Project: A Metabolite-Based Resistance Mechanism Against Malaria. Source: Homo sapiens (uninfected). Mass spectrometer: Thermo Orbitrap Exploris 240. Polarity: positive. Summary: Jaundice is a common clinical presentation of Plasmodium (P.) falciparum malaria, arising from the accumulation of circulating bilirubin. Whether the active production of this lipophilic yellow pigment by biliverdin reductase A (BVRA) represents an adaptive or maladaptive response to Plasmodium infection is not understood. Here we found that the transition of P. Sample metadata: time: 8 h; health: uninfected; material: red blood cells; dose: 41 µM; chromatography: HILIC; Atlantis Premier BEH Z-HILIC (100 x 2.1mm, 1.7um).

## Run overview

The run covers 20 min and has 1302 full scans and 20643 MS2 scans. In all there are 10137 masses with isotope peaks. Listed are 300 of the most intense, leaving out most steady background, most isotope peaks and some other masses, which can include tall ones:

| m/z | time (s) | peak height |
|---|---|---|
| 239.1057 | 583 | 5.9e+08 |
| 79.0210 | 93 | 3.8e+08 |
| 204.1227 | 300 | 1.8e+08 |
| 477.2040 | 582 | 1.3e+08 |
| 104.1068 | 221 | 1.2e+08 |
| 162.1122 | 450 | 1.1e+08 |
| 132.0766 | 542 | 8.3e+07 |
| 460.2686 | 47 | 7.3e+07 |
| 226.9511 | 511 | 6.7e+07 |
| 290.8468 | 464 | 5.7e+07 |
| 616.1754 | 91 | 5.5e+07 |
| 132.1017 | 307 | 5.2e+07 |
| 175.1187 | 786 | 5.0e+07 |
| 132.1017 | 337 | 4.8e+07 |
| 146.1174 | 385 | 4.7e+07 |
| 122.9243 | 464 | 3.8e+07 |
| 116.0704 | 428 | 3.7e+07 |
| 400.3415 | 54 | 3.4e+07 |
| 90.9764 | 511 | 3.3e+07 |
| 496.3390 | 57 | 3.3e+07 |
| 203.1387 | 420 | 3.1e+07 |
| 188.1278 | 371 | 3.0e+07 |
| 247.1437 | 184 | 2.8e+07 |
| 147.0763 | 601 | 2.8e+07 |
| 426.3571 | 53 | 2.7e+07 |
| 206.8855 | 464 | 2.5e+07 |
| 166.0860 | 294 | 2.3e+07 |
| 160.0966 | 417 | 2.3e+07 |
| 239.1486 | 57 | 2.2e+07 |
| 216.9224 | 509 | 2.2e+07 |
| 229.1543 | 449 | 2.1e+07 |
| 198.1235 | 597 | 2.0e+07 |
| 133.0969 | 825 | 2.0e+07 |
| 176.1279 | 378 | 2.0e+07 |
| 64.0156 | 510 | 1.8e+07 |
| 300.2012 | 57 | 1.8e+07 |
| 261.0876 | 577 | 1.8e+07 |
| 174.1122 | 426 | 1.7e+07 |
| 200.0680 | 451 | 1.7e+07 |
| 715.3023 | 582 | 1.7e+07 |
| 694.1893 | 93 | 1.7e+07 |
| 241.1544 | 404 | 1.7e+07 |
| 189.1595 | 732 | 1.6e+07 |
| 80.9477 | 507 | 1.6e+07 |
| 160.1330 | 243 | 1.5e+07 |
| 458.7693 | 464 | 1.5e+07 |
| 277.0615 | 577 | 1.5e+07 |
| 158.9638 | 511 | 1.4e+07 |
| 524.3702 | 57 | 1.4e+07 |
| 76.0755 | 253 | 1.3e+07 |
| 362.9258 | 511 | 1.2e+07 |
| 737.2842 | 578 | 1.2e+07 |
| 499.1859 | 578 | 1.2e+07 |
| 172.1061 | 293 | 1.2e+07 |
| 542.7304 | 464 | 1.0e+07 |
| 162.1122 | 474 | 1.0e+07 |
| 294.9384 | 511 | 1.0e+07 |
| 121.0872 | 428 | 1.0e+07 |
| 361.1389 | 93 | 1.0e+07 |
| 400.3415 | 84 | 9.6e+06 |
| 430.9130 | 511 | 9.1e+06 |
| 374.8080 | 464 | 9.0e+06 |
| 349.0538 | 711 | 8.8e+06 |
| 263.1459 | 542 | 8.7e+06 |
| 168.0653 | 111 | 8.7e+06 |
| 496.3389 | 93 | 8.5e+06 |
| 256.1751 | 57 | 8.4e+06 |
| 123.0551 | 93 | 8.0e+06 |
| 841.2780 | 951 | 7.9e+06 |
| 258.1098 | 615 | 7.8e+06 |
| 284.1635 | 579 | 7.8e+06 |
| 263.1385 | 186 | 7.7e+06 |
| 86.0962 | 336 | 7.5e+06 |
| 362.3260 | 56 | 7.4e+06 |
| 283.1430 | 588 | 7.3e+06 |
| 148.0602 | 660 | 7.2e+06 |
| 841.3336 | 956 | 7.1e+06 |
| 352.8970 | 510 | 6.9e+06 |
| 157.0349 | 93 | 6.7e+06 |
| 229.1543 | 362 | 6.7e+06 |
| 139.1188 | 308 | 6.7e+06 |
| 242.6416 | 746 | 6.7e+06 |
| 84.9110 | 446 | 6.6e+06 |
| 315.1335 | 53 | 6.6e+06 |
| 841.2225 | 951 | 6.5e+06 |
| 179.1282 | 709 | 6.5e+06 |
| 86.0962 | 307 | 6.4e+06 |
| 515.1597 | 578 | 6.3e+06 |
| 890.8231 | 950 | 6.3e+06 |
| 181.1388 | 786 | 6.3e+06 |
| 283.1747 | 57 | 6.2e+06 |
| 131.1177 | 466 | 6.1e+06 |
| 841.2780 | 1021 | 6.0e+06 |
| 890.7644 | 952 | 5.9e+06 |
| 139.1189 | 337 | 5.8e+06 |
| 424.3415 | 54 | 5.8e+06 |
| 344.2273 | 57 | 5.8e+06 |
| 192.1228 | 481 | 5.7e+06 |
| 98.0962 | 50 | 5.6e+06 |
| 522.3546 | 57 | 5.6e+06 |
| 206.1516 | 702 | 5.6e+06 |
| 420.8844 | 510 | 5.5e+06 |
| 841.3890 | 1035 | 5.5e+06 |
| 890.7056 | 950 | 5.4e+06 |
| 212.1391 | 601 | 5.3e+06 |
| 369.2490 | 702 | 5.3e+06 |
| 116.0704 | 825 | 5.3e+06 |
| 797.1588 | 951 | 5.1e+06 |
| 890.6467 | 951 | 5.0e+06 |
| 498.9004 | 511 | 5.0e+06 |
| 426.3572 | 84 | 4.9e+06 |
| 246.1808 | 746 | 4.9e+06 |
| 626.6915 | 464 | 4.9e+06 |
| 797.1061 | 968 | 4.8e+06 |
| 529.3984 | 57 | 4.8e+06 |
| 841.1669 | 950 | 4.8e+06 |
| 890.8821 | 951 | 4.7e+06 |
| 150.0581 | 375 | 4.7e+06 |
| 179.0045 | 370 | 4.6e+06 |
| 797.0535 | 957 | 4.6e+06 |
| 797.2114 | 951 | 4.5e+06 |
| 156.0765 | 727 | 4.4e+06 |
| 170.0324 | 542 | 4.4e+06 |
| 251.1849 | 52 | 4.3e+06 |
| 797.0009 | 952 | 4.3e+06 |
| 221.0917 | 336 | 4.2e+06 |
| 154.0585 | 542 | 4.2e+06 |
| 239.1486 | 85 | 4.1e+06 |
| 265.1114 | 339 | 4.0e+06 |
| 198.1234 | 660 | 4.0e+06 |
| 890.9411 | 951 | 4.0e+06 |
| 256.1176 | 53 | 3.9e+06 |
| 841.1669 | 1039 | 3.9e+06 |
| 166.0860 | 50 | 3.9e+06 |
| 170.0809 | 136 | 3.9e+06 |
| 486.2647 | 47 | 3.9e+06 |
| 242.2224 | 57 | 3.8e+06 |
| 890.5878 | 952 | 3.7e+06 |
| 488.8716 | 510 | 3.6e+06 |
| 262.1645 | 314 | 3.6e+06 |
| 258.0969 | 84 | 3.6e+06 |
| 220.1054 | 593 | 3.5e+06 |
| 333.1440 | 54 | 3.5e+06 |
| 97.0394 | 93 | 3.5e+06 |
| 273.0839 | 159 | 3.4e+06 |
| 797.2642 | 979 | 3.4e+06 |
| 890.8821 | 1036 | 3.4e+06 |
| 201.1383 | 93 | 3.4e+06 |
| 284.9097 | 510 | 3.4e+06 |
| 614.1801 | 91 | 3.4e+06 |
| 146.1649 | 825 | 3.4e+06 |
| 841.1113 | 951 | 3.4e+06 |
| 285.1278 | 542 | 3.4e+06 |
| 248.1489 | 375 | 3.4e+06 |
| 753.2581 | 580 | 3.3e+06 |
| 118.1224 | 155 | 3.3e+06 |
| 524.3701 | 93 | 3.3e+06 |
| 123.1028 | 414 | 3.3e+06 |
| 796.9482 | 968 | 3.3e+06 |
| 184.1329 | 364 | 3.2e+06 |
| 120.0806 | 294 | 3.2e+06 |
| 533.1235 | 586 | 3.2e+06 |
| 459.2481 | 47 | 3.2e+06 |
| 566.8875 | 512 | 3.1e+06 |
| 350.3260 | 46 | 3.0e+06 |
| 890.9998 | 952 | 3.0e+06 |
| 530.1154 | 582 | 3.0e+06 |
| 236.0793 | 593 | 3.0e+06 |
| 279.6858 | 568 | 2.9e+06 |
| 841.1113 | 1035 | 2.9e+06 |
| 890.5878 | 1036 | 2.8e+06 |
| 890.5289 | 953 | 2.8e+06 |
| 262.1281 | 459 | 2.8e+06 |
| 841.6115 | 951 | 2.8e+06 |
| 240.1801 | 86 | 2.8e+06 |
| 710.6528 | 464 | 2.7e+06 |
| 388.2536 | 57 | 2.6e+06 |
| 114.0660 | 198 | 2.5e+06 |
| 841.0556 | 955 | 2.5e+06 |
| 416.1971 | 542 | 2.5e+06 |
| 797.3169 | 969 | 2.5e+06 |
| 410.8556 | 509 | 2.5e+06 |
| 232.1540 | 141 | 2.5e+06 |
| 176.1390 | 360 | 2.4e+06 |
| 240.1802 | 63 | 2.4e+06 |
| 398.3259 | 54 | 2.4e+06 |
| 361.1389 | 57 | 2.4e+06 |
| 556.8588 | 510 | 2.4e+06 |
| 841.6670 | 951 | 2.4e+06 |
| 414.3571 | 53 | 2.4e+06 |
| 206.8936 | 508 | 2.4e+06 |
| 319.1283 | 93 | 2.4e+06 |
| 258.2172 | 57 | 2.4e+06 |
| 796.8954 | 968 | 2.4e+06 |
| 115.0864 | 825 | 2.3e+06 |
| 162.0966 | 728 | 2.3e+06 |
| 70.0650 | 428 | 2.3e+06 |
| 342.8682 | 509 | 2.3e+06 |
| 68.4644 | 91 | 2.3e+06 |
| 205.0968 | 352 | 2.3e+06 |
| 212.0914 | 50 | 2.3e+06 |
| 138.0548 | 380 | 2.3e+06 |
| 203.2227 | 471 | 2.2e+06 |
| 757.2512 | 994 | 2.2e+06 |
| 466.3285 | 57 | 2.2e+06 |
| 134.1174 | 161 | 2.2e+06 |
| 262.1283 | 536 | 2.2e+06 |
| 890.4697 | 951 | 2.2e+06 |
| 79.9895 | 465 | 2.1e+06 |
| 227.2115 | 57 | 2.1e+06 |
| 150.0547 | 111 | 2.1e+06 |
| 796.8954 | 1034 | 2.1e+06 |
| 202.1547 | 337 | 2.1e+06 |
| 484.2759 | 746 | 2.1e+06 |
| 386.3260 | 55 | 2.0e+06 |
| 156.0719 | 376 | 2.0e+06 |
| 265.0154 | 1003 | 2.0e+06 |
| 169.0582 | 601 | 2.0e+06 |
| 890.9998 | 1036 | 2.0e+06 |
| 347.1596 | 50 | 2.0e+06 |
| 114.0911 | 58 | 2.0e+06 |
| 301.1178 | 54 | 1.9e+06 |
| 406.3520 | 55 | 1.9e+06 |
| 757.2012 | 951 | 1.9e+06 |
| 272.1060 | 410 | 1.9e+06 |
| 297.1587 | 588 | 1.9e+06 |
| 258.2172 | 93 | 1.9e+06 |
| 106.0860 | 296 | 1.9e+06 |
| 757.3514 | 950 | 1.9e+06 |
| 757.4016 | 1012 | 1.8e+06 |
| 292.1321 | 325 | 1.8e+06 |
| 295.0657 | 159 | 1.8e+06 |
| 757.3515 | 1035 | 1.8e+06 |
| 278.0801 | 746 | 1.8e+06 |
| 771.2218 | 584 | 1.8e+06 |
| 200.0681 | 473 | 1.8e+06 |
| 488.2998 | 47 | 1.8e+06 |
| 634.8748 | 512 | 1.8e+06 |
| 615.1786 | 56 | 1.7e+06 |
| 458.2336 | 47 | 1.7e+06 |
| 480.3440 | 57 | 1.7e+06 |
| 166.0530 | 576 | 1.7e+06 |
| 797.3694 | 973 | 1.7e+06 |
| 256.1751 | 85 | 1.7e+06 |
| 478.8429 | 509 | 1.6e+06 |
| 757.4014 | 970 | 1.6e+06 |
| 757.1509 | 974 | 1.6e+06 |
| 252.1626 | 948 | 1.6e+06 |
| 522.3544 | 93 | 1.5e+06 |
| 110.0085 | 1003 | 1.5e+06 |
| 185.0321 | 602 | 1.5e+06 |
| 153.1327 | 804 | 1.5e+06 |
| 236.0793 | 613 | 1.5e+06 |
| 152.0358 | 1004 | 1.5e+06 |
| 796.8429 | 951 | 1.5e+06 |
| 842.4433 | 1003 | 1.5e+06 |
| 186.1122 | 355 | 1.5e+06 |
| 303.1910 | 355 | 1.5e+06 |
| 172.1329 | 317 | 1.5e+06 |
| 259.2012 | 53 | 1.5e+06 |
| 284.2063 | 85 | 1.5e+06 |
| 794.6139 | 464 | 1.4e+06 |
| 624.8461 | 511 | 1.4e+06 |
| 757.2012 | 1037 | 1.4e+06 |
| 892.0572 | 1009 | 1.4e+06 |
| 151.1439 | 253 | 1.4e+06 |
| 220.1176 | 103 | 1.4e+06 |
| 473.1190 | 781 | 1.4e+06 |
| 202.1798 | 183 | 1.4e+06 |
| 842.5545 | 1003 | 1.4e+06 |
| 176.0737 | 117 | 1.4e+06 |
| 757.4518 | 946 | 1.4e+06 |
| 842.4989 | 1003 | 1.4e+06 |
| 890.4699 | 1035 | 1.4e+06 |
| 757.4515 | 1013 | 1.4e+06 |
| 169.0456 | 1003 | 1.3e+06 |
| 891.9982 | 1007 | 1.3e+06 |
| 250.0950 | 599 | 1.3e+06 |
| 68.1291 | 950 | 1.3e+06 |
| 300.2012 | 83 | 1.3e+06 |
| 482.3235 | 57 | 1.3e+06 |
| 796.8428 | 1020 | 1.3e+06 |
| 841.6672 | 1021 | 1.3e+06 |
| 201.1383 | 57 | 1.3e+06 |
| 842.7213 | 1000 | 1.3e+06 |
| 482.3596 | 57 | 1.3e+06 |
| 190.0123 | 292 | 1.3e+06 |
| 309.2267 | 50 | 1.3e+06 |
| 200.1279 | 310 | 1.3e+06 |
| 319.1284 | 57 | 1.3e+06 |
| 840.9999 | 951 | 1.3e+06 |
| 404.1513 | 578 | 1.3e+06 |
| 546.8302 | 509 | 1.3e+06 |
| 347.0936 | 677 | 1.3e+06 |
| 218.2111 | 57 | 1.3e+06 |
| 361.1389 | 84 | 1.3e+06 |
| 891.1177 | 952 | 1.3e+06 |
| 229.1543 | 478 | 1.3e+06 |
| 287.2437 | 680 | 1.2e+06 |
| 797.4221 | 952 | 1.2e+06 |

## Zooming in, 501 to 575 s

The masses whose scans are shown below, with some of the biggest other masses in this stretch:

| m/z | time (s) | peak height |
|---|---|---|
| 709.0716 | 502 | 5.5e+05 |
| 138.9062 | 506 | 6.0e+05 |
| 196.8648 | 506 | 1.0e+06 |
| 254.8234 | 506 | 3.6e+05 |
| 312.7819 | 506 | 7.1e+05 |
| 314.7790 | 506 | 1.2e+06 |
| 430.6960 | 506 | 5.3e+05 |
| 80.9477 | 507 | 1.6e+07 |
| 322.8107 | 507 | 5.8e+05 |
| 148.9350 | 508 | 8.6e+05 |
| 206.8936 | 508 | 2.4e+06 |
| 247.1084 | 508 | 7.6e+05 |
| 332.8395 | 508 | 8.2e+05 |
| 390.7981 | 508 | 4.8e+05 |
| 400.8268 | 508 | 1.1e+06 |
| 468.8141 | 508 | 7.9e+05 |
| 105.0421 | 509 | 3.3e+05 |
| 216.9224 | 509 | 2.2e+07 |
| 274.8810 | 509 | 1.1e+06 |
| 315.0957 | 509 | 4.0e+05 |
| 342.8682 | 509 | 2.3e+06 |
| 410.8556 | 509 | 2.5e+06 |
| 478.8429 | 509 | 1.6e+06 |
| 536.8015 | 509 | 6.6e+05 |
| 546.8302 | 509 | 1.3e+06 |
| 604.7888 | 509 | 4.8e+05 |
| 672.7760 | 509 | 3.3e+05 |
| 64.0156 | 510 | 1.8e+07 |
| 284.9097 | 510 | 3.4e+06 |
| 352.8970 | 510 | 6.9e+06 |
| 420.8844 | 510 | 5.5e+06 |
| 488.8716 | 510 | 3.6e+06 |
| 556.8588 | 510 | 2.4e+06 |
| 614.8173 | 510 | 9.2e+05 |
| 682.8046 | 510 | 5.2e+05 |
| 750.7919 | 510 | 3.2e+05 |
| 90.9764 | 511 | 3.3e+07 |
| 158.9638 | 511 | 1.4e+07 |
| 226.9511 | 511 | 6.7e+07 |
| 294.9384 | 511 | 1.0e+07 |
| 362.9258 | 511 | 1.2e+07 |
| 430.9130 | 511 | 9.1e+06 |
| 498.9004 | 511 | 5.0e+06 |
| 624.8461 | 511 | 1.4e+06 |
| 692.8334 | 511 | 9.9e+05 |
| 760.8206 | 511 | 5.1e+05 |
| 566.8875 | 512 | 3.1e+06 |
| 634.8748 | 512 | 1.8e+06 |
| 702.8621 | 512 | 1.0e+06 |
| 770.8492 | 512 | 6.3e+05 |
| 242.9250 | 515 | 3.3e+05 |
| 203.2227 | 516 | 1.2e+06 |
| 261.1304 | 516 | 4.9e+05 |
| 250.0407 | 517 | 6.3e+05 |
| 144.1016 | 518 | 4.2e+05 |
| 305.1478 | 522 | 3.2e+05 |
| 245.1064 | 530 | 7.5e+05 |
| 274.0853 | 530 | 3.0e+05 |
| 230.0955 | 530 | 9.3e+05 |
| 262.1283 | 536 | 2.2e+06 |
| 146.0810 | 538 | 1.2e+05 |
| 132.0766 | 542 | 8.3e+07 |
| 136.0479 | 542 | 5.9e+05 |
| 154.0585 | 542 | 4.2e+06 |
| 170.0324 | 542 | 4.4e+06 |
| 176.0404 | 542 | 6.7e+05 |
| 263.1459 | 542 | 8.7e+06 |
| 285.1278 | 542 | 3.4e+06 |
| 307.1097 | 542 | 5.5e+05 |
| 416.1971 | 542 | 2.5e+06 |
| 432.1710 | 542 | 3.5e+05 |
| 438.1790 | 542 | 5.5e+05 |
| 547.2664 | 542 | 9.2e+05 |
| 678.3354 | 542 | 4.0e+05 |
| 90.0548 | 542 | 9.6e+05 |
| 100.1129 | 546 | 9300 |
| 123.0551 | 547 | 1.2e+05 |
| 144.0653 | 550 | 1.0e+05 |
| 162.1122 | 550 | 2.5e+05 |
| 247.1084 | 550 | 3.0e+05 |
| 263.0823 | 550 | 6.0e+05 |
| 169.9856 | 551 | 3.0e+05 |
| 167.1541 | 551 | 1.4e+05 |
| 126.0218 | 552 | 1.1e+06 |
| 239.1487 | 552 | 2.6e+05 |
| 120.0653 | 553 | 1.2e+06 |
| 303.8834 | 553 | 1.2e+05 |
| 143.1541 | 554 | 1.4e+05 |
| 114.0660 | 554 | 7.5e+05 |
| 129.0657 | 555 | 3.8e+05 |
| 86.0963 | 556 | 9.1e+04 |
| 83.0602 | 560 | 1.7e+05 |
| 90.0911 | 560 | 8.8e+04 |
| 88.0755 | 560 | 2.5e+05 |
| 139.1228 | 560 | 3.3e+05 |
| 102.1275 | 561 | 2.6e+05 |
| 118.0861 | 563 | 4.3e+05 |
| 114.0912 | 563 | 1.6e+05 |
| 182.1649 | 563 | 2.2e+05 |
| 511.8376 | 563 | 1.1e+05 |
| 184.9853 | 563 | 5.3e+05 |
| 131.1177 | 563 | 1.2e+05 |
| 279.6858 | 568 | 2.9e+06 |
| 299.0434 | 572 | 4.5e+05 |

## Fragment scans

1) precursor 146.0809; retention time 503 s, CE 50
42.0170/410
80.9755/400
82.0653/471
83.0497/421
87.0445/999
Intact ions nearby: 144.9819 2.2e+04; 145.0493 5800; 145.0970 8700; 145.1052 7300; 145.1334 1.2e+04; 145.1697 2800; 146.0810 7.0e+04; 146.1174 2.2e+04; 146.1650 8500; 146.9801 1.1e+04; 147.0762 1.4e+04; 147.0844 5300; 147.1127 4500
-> Ion formula C6H12NO3+; adduct and structure open.
Peaks:
- 82.0653 C5H8N+ (CH2O2 + H2O lost)
- 83.0497 C5H7O+ (CH5NO2 lost)
- 87.0445 C4H7O2+ (C2H5NO lost)

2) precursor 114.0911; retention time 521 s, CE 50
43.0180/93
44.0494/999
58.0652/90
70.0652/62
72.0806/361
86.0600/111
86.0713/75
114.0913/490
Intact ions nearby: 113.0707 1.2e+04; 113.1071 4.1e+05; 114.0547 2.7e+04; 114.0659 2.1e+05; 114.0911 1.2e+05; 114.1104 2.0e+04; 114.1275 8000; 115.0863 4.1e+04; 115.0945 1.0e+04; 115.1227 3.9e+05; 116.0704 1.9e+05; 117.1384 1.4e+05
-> Ion formula C6H12NO+; adduct and structure open.
Peaks:
- 43.0180 C2H3O+ (C4H9N lost)
- 44.0494 C2H6N+ (C4H6O lost)
- 58.0652 C3H8N+ (C3H4O lost)
- 70.0652 C4H8N+ (C2H4O lost)
- 72.0806 C4H10N+ (C2H2O lost)
- 86.0600 C4H8NO+ (C2H4 lost)
- 114.0913 C6H12NO+ (precursor)

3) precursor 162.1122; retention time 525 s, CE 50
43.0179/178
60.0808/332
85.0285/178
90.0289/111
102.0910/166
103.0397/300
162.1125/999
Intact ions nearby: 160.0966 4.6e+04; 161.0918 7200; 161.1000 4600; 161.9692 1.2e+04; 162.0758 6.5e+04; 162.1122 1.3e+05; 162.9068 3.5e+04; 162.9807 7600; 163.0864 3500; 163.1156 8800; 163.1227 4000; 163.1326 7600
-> Ion formula C7H16NO3+; adduct and structure open. Likely class: Organonitrogen compounds.
Peaks:
- 43.0179 C2H3O+
- 60.0808 C3H10N+
- 85.0285 C4H5O2+
- 102.0910 C5H12NO+ (C2H4O2 lost)
- 103.0397 C4H7O3+ (C3H9N lost)
- 162.1125 C7H16NO3+ (precursor)

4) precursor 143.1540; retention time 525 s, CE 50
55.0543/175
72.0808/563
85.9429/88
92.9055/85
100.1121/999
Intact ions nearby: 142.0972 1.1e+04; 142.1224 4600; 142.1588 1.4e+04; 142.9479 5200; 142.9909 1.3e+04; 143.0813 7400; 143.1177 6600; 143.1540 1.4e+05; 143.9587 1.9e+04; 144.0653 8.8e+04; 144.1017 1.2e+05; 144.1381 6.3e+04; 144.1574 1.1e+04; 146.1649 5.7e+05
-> Ion formula C8H19N2+; adduct and structure open.
Peaks:
- 55.0543 C4H7+ (C4H12N2 lost)
- 72.0808 C4H10N+ (C4H9N lost)
- 100.1121 C6H14N+ (C2H5N lost)

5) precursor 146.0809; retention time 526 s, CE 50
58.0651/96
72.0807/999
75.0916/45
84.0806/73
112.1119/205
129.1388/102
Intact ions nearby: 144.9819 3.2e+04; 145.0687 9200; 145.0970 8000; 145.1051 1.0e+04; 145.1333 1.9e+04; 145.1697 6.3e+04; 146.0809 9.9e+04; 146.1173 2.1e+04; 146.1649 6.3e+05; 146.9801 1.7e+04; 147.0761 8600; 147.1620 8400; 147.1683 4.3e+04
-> Likely formula C6H11NO3 ([M+H]+, ion C6H12NO3+). Likely class: Carboxylic acids and derivatives.
Peaks:
- 58.0651 C3H8N+ (C3H4O3 lost)
- 72.0807 C4H10N+ (C2H2O3 lost)
- 84.0806 C5H10N+ (CH2O3 lost)

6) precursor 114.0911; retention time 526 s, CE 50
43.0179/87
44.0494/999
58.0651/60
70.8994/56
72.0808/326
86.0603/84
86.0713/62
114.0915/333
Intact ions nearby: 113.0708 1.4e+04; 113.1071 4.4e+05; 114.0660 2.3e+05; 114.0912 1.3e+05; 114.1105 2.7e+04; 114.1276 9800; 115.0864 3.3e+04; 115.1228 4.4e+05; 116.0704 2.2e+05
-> Ion formula C6H12NO+; adduct and structure open.
Peaks:
- 43.0179 C2H3O+ (C4H9N lost)
- 44.0494 C2H6N+ (C4H6O lost)
- 58.0651 C3H8N+ (C3H4O lost)
- 72.0808 C4H10N+ (C2H2O lost)
- 86.0603 C4H8NO+ (C2H4 lost)
- 114.0915 C6H12NO+ (precursor)

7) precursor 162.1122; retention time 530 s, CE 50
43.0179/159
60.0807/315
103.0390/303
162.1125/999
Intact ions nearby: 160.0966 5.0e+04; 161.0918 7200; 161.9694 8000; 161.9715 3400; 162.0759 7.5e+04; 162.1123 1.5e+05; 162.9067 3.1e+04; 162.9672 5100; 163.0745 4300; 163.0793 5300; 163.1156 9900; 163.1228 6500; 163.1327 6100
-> Ion formula C7H16NO3+; adduct and structure open.
Peaks:
- 43.0179 C2H3O+
- 60.0807 C3H10N+
- 103.0390 C4H7O3+ (C3H9N lost)
- 162.1125 C7H16NO3+ (precursor)

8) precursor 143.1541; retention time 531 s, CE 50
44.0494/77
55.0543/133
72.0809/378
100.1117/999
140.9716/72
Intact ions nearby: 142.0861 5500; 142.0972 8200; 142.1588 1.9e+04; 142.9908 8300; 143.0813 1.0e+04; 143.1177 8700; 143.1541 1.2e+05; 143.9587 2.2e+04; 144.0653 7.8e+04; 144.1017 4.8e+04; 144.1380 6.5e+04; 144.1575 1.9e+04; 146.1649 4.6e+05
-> Ion formula C8H19N2+; adduct and structure open.
Peaks:
- 44.0494 C2H6N+ (C6H13N lost)
- 55.0543 C4H7+ (C4H12N2 lost)
- 72.0809 C4H10N+ (C4H9N lost)
- 100.1117 C6H14N+ (C2H5N lost)

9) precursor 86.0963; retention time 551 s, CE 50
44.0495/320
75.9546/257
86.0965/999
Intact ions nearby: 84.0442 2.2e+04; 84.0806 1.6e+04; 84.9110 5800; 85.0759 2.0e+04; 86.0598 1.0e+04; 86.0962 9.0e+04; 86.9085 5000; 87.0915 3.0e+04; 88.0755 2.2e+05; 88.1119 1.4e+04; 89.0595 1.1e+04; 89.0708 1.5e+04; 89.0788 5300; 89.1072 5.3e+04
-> Likely formula C5H11N ([M+H]+, ion C5H12N+). A better scan would help confirm this.
Structure candidates, most likely first:
- Piperidine, C1CCNCC1 as [M+H]+ (28%)
- 4-aminopentan-2-ol, CC(N)CC(C)O as [M+H-H2O]+ (5%)
- 3-methylbutan-1-imine, CC(C)CC=N as [M+H]+ (3%)
- none of these (64%)
Peaks:
- 44.0495 C2H6N+ (C3H6 lost)
- 86.0965 C5H12N+ (precursor)

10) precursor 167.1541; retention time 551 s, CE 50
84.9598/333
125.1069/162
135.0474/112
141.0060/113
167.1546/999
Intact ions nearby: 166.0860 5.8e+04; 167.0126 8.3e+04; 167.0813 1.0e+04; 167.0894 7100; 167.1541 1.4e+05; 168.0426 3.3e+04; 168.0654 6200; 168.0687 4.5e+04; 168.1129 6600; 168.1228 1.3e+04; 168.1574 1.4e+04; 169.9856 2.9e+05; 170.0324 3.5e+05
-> Ion formula C10H19N2+; adduct and structure open. A better scan would help confirm this.

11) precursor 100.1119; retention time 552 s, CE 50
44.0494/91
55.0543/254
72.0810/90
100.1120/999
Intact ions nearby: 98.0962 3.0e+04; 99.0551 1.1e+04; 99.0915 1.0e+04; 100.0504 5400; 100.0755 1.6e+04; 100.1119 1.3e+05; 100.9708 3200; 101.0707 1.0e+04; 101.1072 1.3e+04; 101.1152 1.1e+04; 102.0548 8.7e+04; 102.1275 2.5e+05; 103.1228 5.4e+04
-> Likely formula C6H13N ([M+H]+, ion C6H14N+).
Peaks:
- 44.0494 C2H6N+ (C4H8 lost)
- 55.0543 C4H7+ (C2H7N lost)
- 72.0810 C4H10N+ (C2H4 lost)
- 100.1120 C6H14N+ (precursor)

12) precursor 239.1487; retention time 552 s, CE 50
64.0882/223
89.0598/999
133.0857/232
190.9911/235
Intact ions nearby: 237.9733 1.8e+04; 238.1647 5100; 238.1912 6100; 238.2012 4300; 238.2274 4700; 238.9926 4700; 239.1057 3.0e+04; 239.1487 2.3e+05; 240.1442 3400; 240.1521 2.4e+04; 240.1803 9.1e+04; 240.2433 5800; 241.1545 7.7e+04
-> Tentatively pentaethylene glycol, OCCOCCOCCOCCOCCO (C10H22O6, [M+H]+).
Structure candidates for C10H22O6 [M+H]+, most likely first:
- pentaethylene glycol, OCCOCCOCCOCCOCCO (59%)
- none of these (41%)
Peaks:
- 89.0598 C4H9O2+
- 133.0857 C6H13O3+

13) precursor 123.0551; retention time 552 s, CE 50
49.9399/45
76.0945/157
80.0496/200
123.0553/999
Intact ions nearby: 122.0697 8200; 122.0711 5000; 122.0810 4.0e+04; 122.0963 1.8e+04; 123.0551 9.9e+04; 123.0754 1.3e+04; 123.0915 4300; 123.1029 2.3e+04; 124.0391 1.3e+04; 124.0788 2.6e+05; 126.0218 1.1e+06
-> Likely formula C6H6N2O ([M+H]+, ion C6H7N2O+).

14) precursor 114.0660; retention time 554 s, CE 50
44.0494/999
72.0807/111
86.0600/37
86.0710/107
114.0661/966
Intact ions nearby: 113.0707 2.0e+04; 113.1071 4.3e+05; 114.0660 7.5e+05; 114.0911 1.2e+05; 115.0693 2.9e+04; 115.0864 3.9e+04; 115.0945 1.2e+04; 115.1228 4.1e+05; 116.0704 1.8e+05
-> Likely Creatinine, CN1CC(=O)NC1=N (C4H7N3O, [M+H]+).
Structure candidates for C4H7N3O [M+H]+, most likely first:
- Creatinine, CN1CC(=O)NC1=N (87%)
- none of these (13%)
Peaks:
- 44.0494 C2H6N+ (C2H2N2O lost)
- 86.0710 C3H8N3+ (CO lost)
- 114.0661 C4H8N3O+ (precursor)

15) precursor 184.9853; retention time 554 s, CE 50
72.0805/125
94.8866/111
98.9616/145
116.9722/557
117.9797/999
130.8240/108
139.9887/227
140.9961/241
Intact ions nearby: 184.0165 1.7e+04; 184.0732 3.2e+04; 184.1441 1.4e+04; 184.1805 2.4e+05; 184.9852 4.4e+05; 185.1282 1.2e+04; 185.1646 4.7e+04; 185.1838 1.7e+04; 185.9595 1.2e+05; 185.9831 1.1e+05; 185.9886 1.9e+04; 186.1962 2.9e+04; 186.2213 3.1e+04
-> Likely inorganic or metal-containing ion.

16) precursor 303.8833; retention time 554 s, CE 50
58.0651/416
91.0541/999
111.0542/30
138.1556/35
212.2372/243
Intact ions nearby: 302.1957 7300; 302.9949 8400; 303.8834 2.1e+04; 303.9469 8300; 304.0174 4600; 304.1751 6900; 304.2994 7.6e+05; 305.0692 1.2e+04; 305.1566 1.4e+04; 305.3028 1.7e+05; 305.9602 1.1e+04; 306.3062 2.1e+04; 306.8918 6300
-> Low-mass fragments fit 91.0541 C7H7+, 58.0651 C3H8N+. Often a marker: 91.0541 (benzyl or tropylium); isomers are possible. The spectrum may be mixed.

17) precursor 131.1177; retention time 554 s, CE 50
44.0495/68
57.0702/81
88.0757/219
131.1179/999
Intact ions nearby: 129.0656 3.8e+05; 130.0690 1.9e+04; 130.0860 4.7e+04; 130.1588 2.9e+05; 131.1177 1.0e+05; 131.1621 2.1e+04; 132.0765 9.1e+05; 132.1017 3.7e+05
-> Likely formula C6H14N2O ([M+H]+, ion C6H15N2O+).
Peaks:
- 44.0495 C2H6N+ (C4H9NO lost)
- 57.0702 C4H9+ (C2H6N2O lost)
- 88.0757 C4H10NO+ (C2H5N lost)
- 131.1179 C6H15N2O+ (precursor)

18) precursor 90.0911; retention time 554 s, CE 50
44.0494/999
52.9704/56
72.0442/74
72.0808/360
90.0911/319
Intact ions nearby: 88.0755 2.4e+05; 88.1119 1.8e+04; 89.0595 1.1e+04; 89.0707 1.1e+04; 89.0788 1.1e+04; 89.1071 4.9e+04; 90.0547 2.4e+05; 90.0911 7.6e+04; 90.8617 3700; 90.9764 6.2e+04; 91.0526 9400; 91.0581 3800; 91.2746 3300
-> Likely Dimethylethanolamine, CN(C)CCO (C4H11NO, [M+H]+). Likely class: Organonitrogen compounds. The spectrum may be mixed.
Structure candidates for C4H11NO [M+H]+, most likely first:
- Dimethylethanolamine, CN(C)CCO (76%)
- 2-(ethylamino)ethanol, CCNCCO (3%)
- none of these (21%)
Peaks:
- 44.0494 C2H6N+ (C2H6O lost)
- 72.0808 C4H10N+ (H2O lost)
- 90.0911 C4H12NO+ (precursor)

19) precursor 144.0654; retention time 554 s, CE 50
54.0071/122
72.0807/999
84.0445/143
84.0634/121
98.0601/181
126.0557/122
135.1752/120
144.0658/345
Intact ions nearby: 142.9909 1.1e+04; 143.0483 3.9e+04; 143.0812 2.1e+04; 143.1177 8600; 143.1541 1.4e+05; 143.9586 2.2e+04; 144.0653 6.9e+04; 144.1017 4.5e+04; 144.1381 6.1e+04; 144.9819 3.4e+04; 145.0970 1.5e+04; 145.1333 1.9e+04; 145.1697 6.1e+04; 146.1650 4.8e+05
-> Likely formula C6H9NO3 ([M+H]+, ion C6H10NO3+). The spectrum may be mixed.
Structure candidates for C6H9NO3 [M+H]+, most likely first:
- Trimethadione, CN1C(=O)OC(C)(C)C1=O (23%)
- none of these (77%)
Peaks:
- 72.0807 C4H10N+ (C2O3 lost)
- 84.0445 C4H6NO+ (C2H4O2 lost)
- 98.0601 C5H8NO+ (CH2O2 lost)
- 126.0557 C6H8NO2+ (H2O lost)
- 144.0658 C6H10NO3+ (precursor)

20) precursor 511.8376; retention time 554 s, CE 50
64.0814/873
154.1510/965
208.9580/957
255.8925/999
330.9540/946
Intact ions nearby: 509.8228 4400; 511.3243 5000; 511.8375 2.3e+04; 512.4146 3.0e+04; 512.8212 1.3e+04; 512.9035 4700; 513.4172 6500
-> Likely inorganic or metal-containing ion.

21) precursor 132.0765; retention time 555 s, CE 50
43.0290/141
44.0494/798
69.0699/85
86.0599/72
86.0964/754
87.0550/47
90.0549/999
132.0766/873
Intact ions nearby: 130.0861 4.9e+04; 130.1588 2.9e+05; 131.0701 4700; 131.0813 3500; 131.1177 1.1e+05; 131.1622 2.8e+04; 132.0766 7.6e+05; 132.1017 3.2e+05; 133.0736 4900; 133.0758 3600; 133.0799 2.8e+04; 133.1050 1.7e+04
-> Likely Creatine, CN(CC(=O)O)C(=N)N (C4H9N3O2, [M+H]+). Likely class: Carboxylic acids and derivatives.
Structure candidates for C4H9N3O2 [M+H]+, most likely first:
- Creatine, CN(CC(=O)O)C(=N)N (86%)
- none of these (14%)
Peaks:
- 44.0494 C2H6N+ (C2H4N2O2 lost)
- 87.0550 C3H7N2O+ (CH3NO lost)
- 90.0549 C3H8NO2+ (CH2N2 lost)
- 132.0766 C4H10N3O2+ (precursor)

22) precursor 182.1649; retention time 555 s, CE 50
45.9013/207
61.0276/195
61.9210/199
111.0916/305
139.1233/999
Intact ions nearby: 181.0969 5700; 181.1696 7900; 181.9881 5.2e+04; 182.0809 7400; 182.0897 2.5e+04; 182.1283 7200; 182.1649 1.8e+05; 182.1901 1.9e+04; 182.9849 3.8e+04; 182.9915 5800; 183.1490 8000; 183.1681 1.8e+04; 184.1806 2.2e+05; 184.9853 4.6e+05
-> Likely formula C10H19N3 ([M+H]+, ion C10H20N3+).
Peaks:
- 111.0916 C6H11N2+ (C4H9N lost)
- 139.1233 C8H15N2+ (C2H5N lost)

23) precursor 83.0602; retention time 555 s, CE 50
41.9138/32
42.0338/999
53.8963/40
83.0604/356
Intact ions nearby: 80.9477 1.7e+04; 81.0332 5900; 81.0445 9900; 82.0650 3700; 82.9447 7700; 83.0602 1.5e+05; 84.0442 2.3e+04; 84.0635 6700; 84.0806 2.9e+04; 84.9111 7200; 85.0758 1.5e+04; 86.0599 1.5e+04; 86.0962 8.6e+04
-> Ion formula C4H7N2+; adduct and structure open. A better scan would help confirm this.
Peaks:
- 42.0338 C2H4N+ (C2H3N lost)
- 83.0604 C4H7N2+ (precursor)

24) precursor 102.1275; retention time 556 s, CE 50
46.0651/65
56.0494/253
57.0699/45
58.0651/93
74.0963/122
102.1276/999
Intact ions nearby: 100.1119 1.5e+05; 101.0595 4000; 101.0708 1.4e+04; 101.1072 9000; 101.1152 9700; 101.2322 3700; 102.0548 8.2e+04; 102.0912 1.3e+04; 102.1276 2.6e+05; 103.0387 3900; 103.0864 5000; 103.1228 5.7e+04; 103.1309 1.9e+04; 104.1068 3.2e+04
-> Likely formula C6H15N ([M+H]+, ion C6H16N+). Likely class: Organonitrogen compounds.
Structure candidates for C6H15N [M+H]+, most likely first:
- Triethylamine, CCN(CC)CC (41%)
- N,N-dimethylbutylamine, CCCCN(C)C (12%)
- 1,3-Dimethylbutylamine, CC(C)CC(C)N (8%)
- none of these (39%)
Peaks:
- 46.0651 C2H8N+ (C4H8 lost)
- 57.0699 C4H9+ (C2H7N lost)
- 58.0651 C3H8N+ (C3H8 lost)
- 74.0963 C4H12N+ (C2H4 lost)
- 102.1276 C6H16N+ (precursor)

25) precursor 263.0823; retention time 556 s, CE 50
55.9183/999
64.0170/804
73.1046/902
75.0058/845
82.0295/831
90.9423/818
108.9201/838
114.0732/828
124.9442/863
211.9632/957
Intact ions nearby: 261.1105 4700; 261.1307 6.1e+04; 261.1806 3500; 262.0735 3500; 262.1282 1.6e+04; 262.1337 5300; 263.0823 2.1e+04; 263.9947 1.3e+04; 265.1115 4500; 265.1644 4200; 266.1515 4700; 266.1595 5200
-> Ion formula probably C8H20KN2O3S+. This ion alone may not settle the call. Some main peaks are unassigned, so the spectrum may be mixed.

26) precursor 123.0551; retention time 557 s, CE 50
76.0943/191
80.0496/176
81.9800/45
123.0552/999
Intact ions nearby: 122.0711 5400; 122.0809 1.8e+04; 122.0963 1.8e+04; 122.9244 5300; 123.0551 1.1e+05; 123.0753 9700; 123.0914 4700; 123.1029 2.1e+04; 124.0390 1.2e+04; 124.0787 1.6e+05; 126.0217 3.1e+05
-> Ion formula probably C6H7N2O+.

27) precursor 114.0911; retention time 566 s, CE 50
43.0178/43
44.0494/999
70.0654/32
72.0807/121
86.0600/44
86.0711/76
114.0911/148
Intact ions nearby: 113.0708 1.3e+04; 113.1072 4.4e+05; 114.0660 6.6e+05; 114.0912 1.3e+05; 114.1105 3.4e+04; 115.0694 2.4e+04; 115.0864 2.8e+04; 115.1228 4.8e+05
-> Ion formula C6H12NO+; adduct and structure open.
Peaks:
- 43.0178 C2H3O+ (C4H9N lost)
- 44.0494 C2H6N+ (C4H6O lost)
- 72.0807 C4H10N+ (C2H2O lost)
- 86.0600 C4H8NO+ (C2H4 lost)
- 114.0911 C6H12NO+ (precursor)

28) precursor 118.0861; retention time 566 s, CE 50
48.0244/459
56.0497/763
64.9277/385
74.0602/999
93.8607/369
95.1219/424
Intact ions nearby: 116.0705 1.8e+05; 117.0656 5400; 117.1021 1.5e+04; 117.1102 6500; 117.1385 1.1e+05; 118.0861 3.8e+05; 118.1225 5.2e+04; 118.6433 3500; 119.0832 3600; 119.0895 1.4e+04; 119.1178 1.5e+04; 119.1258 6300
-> Ion formula C5H12NO2+; adduct and structure open.
Peaks:
- 56.0497 C3H6N+ (C2H6O2 lost)
- 74.0602 C3H8NO+ (C2H4O lost)

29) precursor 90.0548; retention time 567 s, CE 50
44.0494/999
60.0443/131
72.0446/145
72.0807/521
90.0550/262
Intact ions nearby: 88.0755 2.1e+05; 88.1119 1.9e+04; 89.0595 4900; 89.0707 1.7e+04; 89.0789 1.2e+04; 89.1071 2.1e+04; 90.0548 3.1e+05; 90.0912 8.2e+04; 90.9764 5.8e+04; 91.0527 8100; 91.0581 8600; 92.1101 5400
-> Likely formula C3H7NO2 ([M+H]+, ion C3H8NO2+).
Structure candidates for C3H7NO2 [M+H]+, most likely first:
- beta-Alanine, NCCC(=O)O (24%)
- 3-aminooxetan-2-ol, NC1COC1O (4%)
- none of these (72%)
Peaks:
- 44.0494 C2H6N+ (CH2O2 lost)
- 60.0443 C2H6NO+ (CH2O lost)
- 72.0446 C3H6NO+ (H2O lost)
- 90.0550 C3H8NO2+ (precursor)

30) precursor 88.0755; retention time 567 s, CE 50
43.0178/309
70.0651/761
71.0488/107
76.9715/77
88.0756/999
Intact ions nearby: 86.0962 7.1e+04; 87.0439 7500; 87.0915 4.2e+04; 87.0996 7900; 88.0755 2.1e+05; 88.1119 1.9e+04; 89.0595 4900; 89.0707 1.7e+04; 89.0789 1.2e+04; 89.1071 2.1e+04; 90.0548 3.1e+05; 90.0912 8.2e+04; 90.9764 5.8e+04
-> Ion formula C4H10NO+; adduct and structure open. Possibly formed in the source.
Peaks:
- 43.0178 C2H3O+ (C2H7N lost)
- 70.0651 C4H8N+ (H2O lost)
- 71.0488 C4H7O+ (NH3 lost)
- 88.0756 C4H10NO+ (precursor)

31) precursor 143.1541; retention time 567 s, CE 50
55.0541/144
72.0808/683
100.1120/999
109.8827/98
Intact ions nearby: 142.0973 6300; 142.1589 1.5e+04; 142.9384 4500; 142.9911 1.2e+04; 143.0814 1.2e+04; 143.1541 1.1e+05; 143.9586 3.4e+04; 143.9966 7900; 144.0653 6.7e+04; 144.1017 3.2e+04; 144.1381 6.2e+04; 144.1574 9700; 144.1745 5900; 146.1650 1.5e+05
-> Ion formula C8H19N2+; adduct and structure open.
Peaks:
- 55.0541 C4H7+ (C4H12N2 lost)
- 72.0808 C4H10N+ (C4H9N lost)
- 100.1120 C6H14N+ (C2H5N lost)

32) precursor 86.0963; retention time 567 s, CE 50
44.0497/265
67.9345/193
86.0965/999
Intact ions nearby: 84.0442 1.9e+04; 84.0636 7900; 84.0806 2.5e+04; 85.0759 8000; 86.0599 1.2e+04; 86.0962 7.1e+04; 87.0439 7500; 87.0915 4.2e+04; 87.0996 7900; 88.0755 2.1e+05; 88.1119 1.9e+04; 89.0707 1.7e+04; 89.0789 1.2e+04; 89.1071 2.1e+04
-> Likely formula C5H11N ([M+H]+, ion C5H12N+). A better scan would help confirm this.
Structure candidates for C5H11N [M+H]+, most likely first:
- Piperidine, C1CCNCC1 (38%)
- none of these (62%)
Peaks:
- 44.0497 C2H6N+ (C3H6 lost)
- 86.0965 C5H12N+ (precursor)

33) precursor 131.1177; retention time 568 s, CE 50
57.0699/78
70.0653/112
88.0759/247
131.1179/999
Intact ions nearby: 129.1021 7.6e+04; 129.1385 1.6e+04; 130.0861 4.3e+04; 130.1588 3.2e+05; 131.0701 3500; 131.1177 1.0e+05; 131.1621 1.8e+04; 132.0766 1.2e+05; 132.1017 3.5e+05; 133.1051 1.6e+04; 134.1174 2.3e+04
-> Ion formula C6H15N2O+; adduct and structure open. Possibly formed in the source.
Peaks:
- 57.0699 C4H9+ (C2H6N2O lost)
- 70.0653 C4H8N+ (C2H7NO lost)
- 88.0759 C4H10NO+ (C2H5N lost)
- 131.1179 C6H15N2O+ (precursor)

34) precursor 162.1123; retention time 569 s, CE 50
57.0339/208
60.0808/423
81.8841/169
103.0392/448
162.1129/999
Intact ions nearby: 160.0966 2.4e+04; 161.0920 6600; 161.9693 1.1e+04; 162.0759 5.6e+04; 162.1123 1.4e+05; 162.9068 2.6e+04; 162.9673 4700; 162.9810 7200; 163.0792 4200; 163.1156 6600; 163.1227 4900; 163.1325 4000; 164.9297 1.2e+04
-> Ion formula C7H16NO3+; adduct and structure open.
Peaks:
- 57.0339 C3H5O+
- 60.0808 C3H10N+
- 103.0392 C4H7O3+ (C3H9N lost)
- 162.1129 C7H16NO3+ (precursor)

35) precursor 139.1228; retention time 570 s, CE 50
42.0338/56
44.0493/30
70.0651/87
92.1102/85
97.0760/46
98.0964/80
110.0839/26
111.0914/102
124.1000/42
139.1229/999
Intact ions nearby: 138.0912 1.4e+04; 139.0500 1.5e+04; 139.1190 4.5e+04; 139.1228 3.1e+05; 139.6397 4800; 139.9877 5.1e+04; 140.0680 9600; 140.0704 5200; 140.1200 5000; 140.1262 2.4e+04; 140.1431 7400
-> Ion formula C8H15N2+; adduct and structure open.
Peaks:
- 42.0338 C2H4N+ (C6H11N lost)
- 44.0493 C2H6N+ (C6H9N lost)
- 70.0651 C4H8N+ (C4H7N lost)
- 97.0760 C5H9N2+ (C3H6 lost)
- 98.0964 C6H12N+ (C2H3N lost)
- 111.0914 C6H11N2+ (C2H4 lost)
- 139.1229 C8H15N2+ (precursor)

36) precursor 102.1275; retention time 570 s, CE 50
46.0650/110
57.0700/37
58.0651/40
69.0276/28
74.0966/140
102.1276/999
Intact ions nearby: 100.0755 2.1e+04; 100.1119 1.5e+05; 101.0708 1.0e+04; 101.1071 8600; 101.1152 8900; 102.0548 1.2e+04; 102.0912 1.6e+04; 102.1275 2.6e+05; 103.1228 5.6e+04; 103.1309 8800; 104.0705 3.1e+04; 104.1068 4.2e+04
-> Ion formula C6H16N+; adduct and structure open. Likely class: Organonitrogen compounds.
Peaks:
- 46.0650 C2H8N+ (C4H8 lost)
- 57.0700 C4H9+ (C2H7N lost)
- 58.0651 C3H8N+ (C3H8 lost)
- 74.0966 C4H12N+ (C2H4 lost)
- 102.1276 C6H16N+ (precursor)

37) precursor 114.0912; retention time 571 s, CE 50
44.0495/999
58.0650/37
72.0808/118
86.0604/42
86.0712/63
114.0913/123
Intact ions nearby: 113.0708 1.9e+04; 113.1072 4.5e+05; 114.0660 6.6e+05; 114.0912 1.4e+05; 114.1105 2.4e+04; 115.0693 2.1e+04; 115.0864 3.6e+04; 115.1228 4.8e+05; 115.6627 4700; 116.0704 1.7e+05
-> Ion formula C6H12NO+; adduct and structure open.
Peaks:
- 44.0495 C2H6N+ (C4H6O lost)
- 72.0808 C4H10N+ (C2H2O lost)
- 86.0604 C4H8NO+ (C2H4 lost)
- 114.0913 C6H12NO+ (precursor)

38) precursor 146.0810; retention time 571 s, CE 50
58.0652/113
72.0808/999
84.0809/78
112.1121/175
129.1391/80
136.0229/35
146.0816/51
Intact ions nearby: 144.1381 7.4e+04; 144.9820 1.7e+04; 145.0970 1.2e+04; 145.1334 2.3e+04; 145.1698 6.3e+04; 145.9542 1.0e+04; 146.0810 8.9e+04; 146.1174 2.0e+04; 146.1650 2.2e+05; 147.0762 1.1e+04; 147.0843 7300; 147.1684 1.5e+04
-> Likely formula C6H11NO3 ([M+H]+, ion C6H12NO3+). Likely class: Carboxylic acids and derivatives.
Peaks:
- 58.0652 C3H8N+ (C3H4O3 lost)
- 72.0808 C4H10N+ (C2H2O3 lost)
- 84.0809 C5H10N+ (CH2O3 lost)
- 146.0816 C6H12NO3+ (precursor)

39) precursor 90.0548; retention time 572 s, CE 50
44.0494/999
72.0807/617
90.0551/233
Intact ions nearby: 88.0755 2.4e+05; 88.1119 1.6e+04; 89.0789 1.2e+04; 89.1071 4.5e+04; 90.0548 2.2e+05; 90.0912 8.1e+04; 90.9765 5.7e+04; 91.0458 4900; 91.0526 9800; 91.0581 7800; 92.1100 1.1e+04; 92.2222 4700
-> Ion formula C3H8NO2+; adduct and structure open. Likely class: Carboxylic acids and derivatives. Possibly formed in the source.
Peaks:
- 44.0494 C2H6N+ (CH2O2 lost)
- 90.0551 C3H8NO2+ (precursor)

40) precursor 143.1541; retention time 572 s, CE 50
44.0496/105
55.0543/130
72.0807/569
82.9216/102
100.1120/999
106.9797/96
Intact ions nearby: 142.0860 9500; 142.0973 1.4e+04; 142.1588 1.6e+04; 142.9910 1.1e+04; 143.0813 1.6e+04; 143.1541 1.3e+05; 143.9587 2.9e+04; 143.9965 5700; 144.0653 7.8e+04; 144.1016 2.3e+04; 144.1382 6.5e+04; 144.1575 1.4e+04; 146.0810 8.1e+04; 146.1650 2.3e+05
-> Ion formula C8H19N2+; adduct and structure open.
Peaks:
- 44.0496 C2H6N+ (C6H13N lost)
- 55.0543 C4H7+ (C4H12N2 lost)
- 72.0807 C4H10N+ (C4H9N lost)
- 100.1120 C6H14N+ (C2H5N lost)

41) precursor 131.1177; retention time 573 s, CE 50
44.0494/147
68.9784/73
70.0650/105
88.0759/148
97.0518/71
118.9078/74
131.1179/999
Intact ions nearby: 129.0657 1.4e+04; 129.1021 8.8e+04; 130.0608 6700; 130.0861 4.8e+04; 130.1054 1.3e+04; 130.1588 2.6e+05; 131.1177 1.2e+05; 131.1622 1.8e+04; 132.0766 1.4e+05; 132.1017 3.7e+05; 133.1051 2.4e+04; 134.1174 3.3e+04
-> Ion formula C6H15N2O+; adduct and structure open. Possibly formed in the source.
Peaks:
- 44.0494 C2H6N+ (C4H9NO lost)
- 70.0650 C4H8N+ (C2H7NO lost)
- 88.0759 C4H10NO+ (C2H5N lost)
- 131.1179 C6H15N2O+ (precursor)

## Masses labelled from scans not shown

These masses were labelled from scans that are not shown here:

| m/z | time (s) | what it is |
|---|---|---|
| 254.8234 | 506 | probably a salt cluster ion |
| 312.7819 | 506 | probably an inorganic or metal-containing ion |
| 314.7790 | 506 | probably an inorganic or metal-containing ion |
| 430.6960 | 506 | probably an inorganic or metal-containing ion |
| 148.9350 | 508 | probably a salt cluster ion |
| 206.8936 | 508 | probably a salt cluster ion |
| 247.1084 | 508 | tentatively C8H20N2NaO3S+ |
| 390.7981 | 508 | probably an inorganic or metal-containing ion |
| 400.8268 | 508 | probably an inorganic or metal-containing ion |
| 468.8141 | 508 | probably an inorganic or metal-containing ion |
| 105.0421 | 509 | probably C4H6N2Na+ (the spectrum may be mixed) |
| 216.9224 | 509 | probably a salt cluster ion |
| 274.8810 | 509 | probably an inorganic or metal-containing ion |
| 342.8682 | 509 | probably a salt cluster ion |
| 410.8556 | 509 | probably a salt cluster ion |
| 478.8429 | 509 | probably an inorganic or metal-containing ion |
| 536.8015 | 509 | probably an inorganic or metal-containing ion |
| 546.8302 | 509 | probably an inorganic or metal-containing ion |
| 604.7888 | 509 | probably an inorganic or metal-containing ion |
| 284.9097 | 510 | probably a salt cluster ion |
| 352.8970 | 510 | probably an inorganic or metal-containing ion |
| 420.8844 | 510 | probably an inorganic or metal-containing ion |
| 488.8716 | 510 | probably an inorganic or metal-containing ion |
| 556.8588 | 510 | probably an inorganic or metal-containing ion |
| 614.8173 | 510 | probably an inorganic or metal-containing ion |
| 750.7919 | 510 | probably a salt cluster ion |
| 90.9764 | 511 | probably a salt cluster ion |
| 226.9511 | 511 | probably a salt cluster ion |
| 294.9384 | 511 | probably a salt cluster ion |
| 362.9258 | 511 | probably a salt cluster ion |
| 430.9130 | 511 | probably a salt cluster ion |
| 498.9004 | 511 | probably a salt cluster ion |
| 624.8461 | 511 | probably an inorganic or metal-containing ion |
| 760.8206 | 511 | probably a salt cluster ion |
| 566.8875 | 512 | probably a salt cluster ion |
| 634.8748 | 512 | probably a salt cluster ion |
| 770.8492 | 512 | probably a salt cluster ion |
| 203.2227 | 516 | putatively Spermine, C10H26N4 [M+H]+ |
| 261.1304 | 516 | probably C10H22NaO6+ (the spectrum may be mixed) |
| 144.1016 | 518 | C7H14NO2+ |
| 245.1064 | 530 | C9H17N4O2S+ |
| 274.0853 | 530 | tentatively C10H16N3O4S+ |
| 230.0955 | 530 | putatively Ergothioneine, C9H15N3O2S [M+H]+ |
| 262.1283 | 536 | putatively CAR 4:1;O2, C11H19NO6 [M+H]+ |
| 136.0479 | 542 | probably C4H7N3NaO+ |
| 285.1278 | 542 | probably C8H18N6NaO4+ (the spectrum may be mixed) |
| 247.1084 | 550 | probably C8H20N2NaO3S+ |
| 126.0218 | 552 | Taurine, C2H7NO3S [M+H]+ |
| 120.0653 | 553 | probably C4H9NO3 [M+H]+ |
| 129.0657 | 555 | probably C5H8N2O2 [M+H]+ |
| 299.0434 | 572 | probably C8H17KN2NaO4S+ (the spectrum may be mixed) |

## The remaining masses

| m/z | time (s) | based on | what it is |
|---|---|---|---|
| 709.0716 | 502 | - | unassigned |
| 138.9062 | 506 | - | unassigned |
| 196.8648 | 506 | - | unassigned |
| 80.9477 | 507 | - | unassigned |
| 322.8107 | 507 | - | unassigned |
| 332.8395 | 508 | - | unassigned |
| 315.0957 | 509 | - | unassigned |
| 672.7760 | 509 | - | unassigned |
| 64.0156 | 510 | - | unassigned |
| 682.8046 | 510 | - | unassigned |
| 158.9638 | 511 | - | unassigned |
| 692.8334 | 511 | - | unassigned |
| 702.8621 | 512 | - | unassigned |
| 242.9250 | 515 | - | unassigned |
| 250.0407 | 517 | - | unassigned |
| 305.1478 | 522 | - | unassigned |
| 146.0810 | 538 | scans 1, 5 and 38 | probably C6H11NO3 [M+H]+ |
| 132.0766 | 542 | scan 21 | likely Creatine, C4H9N3O2 [M+H]+ |
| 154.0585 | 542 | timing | probably [M+Na]+ of the molecule that gives 132.0766 (likely Creatine) |
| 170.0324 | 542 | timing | probably [M+K]+ of the molecule that gives 132.0766 (likely Creatine) |
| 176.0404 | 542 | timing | probably [M+2Na-H]+ of the molecule that gives 132.0766 (likely Creatine) |
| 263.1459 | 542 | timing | probably [2M+H]+ of the molecule that gives 132.0766 (likely Creatine) |
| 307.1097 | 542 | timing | probably [M+2Na-H]+ of the molecule that gives 285.1278 (C8H18N6O4) |
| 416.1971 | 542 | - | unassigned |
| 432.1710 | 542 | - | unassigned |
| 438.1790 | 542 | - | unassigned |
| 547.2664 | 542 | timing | probably [2M+Na]+ of the molecule that gives 285.1278 (C8H18N6O4) |
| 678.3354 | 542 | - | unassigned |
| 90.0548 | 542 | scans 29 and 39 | probably C3H7NO2 [M+H]+ |
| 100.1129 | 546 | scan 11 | probably C6H13N [M+H]+ |
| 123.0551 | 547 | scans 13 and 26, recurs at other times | probably C6H6N2O [M+H]+ (perhaps background, or a peak's tail) |
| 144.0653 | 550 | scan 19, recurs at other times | probably C6H9NO3 [M+H]+ (the spectrum may be mixed) (perhaps background, or a peak's tail) |
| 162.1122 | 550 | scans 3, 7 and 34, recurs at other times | C7H16NO3+ (perhaps background, or a peak's tail) |
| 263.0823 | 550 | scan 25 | tentatively C8H20KN2O3S+ (the spectrum may be mixed) |
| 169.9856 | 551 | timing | probably [M+2Na-H]+ of the molecule that gives 126.0218 (Taurine) |
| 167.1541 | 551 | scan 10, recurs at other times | probably C10H19N2+ (perhaps background, or a peak's tail) |
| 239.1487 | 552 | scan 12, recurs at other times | tentatively pentaethylene glycol, C10H22O6 [M+H]+, usually a lab contaminant (perhaps background, or a peak's tail) |
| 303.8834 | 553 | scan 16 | unassigned |
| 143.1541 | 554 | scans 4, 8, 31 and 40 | C8H19N2+ |
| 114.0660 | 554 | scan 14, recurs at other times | likely Creatinine, C4H7N3O [M+H]+ (perhaps background, or a peak's tail) |
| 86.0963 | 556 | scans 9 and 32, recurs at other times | probably C5H11N [M+H]+ (perhaps background, or a peak's tail) |
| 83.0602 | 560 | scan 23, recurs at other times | probably C4H7N2+ (perhaps background, or a peak's tail) |
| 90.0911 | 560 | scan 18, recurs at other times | likely Dimethylethanolamine, C4H11NO [M+H]+ (the spectrum may be mixed) (perhaps background, or a peak's tail) |
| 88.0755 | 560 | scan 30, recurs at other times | C4H10NO+ (perhaps background, or a peak's tail) |
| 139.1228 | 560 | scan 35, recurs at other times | C8H15N2+ (perhaps background, or a peak's tail) |
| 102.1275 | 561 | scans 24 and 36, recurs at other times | probably C6H15N [M+H]+ (perhaps background, or a peak's tail) |
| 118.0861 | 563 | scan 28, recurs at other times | C5H12NO2+ (perhaps background, or a peak's tail) |
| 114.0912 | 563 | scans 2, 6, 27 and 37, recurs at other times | C6H12NO+ (perhaps background, or a peak's tail) |
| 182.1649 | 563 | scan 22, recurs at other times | probably C10H19N3 [M+H]+ (perhaps background, or a peak's tail) |
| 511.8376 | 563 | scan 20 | probably an inorganic or metal-containing ion |
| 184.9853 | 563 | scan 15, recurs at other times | probably an inorganic or metal-containing ion (perhaps background, or a peak's tail) |
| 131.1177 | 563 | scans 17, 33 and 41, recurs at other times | probably C6H14N2O [M+H]+ (perhaps background, or a peak's tail) |
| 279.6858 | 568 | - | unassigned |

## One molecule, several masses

- At 542 s, 5 masses probably come from one molecule, likely Creatine (C4H9N3O2): 132.0766 [M+H]+, 154.0585 [M+Na]+, 170.0324 [M+K]+, 176.0404 [M+2Na-H]+ and 263.1459 [2M+H]+.
- At 542 s, 3 masses probably come from one molecule, C8H18N6O4: 285.1278 [M+Na]+, 307.1097 [M+2Na-H]+ and 547.2664 [2M+Na]+.
- At 552 s, 2 masses probably come from one molecule, Taurine (C2H7NO3S): 126.0218 [M+H]+ and 169.9856 [M+2Na-H]+.